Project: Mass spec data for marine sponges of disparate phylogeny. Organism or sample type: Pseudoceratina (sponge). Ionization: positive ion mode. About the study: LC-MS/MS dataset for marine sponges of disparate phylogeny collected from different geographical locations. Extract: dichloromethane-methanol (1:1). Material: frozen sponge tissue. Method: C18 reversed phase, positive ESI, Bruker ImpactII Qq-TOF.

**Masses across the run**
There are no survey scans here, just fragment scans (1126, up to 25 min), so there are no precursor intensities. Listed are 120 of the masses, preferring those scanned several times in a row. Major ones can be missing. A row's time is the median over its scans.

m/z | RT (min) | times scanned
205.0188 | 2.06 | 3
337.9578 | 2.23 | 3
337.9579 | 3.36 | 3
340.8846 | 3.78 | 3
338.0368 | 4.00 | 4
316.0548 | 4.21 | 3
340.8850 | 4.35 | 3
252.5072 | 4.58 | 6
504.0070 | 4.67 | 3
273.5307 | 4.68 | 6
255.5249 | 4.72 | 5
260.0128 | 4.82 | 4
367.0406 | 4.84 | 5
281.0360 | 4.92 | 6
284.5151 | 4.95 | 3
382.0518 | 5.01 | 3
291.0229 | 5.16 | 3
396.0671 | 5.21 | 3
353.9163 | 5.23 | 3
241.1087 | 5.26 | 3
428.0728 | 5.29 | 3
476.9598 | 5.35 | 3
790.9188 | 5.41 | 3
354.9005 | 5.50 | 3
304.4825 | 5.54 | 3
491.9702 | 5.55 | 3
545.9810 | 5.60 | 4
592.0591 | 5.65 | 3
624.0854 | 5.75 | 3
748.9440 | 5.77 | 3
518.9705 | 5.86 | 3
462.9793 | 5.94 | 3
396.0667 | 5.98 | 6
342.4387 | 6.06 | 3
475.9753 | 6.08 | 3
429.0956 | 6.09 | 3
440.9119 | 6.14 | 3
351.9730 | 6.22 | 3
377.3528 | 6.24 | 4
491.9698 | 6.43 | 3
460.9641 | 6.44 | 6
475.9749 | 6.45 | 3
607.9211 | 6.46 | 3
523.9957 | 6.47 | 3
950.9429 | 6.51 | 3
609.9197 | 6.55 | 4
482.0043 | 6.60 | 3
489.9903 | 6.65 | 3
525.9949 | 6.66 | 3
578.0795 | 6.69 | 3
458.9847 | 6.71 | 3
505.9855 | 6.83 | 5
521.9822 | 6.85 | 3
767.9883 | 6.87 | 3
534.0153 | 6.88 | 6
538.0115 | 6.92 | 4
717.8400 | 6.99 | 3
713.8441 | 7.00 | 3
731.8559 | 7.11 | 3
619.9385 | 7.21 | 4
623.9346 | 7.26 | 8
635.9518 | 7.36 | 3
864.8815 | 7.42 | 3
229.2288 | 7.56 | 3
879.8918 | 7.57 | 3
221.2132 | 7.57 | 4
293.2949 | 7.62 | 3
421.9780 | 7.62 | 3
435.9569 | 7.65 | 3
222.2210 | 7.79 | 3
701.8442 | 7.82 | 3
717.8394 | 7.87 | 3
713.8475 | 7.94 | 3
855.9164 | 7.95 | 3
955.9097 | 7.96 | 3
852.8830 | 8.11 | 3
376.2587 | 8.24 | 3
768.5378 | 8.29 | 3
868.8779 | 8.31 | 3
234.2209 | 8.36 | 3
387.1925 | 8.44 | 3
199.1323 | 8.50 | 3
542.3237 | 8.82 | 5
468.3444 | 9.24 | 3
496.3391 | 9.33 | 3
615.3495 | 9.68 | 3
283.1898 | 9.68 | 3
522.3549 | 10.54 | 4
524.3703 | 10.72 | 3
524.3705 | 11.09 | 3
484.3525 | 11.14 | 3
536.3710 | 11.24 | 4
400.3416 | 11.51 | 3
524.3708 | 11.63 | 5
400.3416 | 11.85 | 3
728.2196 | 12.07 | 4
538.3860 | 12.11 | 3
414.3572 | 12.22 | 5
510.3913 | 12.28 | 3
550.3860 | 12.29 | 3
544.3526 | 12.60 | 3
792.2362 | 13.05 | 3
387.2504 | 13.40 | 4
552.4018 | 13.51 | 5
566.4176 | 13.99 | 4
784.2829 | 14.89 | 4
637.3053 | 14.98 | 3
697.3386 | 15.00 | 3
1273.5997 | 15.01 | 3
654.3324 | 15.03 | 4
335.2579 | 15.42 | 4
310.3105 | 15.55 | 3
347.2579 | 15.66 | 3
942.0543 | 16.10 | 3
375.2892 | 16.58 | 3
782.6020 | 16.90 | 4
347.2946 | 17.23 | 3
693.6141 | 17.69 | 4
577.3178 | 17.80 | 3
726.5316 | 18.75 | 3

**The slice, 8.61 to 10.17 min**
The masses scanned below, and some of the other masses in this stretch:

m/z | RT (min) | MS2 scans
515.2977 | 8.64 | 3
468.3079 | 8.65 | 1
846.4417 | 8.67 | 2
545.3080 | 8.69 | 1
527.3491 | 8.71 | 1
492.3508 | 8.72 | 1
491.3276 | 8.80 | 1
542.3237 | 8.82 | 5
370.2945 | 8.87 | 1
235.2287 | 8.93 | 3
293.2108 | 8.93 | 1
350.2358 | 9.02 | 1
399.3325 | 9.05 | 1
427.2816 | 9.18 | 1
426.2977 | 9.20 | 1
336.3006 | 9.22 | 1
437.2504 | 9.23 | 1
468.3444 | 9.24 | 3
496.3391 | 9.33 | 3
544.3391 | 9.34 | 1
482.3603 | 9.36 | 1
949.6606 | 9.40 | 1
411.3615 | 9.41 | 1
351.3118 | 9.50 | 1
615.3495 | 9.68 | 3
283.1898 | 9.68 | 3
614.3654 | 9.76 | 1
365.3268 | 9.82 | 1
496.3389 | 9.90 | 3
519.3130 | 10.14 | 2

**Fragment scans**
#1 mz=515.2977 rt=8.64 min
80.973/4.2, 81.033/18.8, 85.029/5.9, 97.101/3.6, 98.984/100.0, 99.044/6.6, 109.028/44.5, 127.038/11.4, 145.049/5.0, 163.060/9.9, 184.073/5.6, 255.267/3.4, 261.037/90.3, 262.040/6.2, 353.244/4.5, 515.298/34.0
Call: Ion formula probably C23H48O10P+.

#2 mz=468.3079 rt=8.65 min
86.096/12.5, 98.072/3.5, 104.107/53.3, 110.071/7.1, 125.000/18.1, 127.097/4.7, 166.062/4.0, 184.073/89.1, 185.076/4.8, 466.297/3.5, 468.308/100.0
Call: Level 3: LPC 14:0 | C22H46NO7P | [M+H]+.

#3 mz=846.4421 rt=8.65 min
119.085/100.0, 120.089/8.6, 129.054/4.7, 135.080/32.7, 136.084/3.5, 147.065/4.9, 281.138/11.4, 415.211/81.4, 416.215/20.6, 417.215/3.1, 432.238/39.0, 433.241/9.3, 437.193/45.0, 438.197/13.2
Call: Low-mass fragments fit 135.080 C9H11O+, 119.085 C9H11+.

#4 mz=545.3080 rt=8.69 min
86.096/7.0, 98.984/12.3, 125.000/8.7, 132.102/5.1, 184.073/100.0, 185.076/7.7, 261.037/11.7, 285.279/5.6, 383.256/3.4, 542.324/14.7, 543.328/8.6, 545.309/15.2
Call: Low-mass fragments fit 132.102 C6H14NO2+, 86.096 C5H12N+.

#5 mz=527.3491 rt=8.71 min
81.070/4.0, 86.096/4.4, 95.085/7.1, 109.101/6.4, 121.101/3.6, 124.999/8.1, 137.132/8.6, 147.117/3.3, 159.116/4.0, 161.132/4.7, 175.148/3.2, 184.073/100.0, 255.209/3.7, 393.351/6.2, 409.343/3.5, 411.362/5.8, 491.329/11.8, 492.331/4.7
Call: Precursor loses 2 H2O to 491.329. Low-mass fragments fit 137.132 C10H17+, 109.101 C8H13+, 95.085 C7H11+.

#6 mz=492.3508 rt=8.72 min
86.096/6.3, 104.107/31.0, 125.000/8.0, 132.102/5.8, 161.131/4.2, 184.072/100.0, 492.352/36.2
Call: Low-mass fragments fit 132.102 C6H14NO2+, 104.107 C5H14NO+, 86.096 C5H12N+.

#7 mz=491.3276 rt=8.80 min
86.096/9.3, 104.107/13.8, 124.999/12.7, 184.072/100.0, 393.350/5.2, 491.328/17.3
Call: Low-mass fragments fit 104.107 C5H14NO+, 86.096 C5H12N+.

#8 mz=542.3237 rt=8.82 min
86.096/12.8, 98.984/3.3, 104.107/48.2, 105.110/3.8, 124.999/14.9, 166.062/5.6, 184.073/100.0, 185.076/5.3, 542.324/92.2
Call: Fragments are those of a lysophosphatidylcholine. Mass fits LPC 20:5, C28H48NO7P, as [M+H]+.

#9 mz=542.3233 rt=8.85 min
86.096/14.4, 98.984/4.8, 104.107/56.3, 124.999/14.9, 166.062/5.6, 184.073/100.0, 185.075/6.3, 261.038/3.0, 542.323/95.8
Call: [M+H]+ of LPC 20:5, C28H48NO7P (rule-based lipid annotation).

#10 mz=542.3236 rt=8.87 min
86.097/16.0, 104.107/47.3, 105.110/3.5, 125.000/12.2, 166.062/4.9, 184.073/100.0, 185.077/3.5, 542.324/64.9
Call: LPC 20:5, C28H48NO7P, [M+H]+; lysophosphatidylcholine by its class-specific fragments. Double-bond position and branching are not determined.

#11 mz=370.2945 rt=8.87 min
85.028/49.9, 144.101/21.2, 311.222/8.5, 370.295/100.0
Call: The ion is C21H40NO4+.

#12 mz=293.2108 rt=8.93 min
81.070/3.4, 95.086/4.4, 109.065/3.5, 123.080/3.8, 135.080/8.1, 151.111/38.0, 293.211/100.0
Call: Ion formula probably C18H29O3+. A better scan would help confirm this.

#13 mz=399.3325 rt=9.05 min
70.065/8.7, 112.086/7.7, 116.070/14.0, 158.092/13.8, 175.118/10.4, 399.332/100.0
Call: Ion C21H43N4O3+, likely [M+H]+ of C21H42N4O3; structure open. Likely class: Carboxylic acids and derivatives.

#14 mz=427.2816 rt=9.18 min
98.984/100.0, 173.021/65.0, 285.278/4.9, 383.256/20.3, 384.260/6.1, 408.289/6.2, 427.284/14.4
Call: Candidate ion formulas, none certain: C20H44O7P+ 0.49; C25H40NaO4+ 0.13.

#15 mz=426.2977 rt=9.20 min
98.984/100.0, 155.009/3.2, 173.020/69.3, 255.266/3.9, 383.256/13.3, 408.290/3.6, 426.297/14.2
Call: The ion is C20H45NO6P+. Likely class: Glycerophospholipids.

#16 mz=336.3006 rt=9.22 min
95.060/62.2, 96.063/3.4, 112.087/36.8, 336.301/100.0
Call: Peaks explained: 112.087 C5H10N3+, 95.060 C5H7N2+. Ion C20H38N3O+, likely [M+H]+ of C20H37N3O; structure open.

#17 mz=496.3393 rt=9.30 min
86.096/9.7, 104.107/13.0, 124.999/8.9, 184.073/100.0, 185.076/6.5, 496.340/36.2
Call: LPC 16:0, C24H50NO7P, [M+H]+; lysophosphatidylcholine by its class-specific fragments.

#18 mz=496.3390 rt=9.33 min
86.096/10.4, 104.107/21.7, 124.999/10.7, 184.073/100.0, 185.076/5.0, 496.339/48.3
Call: LPC 16:0, C24H50NO7P, [M+H]+; lysophosphatidylcholine by its class-specific fragments.

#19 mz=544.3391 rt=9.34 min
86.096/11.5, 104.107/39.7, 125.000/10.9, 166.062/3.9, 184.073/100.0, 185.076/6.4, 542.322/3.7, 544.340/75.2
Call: Assigned product ions: 184.073 C5H15NO4P+, 125.000 C2H6O4P+, 104.107 C5H14NO+, 86.096 C5H12N+. LPC 20:4, C28H50NO7P, [M+H]+; lysophosphatidylcholine by its class-specific fragments.

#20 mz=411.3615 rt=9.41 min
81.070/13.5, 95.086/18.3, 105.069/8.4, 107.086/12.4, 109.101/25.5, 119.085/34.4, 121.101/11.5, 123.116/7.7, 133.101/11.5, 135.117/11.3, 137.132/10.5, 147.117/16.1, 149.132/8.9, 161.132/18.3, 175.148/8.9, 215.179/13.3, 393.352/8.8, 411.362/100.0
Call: Ion C29H47O+, likely [M+H]+ of C29H46O; structure open.

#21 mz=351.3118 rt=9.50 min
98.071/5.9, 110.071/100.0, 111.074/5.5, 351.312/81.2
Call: Ion formula probably C20H39N4O+.

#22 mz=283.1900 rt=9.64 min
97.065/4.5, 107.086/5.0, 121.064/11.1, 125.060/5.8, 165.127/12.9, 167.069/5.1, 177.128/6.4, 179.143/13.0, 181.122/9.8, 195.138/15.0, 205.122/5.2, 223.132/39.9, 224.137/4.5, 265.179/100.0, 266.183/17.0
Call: Ion C16H27O4+, likely [M+H]+ of C16H26O4; structure open.

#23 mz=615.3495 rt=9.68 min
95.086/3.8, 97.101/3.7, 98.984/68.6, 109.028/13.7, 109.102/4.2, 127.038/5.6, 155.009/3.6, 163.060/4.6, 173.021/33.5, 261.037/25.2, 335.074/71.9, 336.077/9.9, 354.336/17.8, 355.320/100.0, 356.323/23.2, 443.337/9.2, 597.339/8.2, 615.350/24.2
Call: Fragment formulas: 355.320 C22H43O3+, 335.074 C9H20O11P+, 98.984 H4O4P+. Ion C28H56O12P+, likely [M+H]+ of C28H55O12P; structure open.

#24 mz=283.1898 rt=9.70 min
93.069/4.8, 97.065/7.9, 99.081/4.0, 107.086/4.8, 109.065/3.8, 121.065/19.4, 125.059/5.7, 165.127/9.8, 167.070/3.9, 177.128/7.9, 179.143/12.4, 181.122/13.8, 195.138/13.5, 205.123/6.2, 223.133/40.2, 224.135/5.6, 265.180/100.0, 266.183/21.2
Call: Assigned product ions: 265.180 C16H25O3+, 223.133 C13H19O3+. Ion C16H27O4+, likely [M+H]+ of C16H26O4; structure open.

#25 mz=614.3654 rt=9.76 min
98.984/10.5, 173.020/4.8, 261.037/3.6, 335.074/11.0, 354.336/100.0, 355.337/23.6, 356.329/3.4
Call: Ion formula probably C33H53NNaO8+. Another ion of the same compound would help confirm this.

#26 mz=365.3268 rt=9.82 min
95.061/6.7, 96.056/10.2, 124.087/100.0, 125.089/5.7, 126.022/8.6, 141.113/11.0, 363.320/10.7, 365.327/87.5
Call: Ion C21H41N4O+, likely [M+H]+ of C21H40N4O; structure open.
Possible structures for C21H40N4O [M+H]+ (probability): CCCCCCCCCCCCCCC(=O)NCCCc1cnc(N)[nH]1 (in silico) 0.17; none of these 0.83

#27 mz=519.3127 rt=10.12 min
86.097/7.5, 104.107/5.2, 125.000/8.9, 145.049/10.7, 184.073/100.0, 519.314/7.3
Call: Low-mass fragments fit 104.107 C5H14NO+, 86.097 C5H12N+.

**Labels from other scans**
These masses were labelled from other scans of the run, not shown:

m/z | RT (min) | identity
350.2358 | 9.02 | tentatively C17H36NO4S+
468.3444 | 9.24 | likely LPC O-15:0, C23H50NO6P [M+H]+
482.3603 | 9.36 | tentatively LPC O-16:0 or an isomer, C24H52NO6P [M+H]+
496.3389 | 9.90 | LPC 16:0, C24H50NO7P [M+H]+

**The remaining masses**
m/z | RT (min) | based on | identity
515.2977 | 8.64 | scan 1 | tentatively C23H48O10P+
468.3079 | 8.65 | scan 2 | LPC 14:0, C22H46NO7P [M+H]+
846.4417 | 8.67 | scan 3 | unknown
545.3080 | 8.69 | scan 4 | unknown
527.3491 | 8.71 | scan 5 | unknown
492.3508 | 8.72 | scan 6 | unknown
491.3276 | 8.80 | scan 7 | unknown
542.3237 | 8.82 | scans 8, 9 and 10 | LPC 20:5, C28H48NO7P [M+H]+
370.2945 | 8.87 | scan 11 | C21H40NO4+
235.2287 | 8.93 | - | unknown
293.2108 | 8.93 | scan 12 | tentatively C18H29O3+
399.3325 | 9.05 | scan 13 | probably C21H42N4O3 [M+H]+
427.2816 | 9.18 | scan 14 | unknown
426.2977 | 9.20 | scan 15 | C20H45NO6P+
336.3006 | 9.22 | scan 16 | probably C20H37N3O [M+H]+
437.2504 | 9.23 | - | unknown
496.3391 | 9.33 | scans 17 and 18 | LPC 16:0, C24H50NO7P [M+H]+
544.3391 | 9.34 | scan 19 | LPC 20:4, C28H50NO7P [M+H]+
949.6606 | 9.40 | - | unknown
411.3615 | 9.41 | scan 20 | probably C29H46O [M+H]+
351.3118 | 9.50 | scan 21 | tentatively C20H39N4O+
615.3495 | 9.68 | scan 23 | probably C28H55O12P [M+H]+
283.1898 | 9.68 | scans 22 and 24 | probably C16H26O4 [M+H]+
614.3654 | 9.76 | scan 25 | tentatively C33H53NNaO8+
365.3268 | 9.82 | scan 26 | probably C21H40N4O [M+H]+
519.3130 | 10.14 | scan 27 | unknown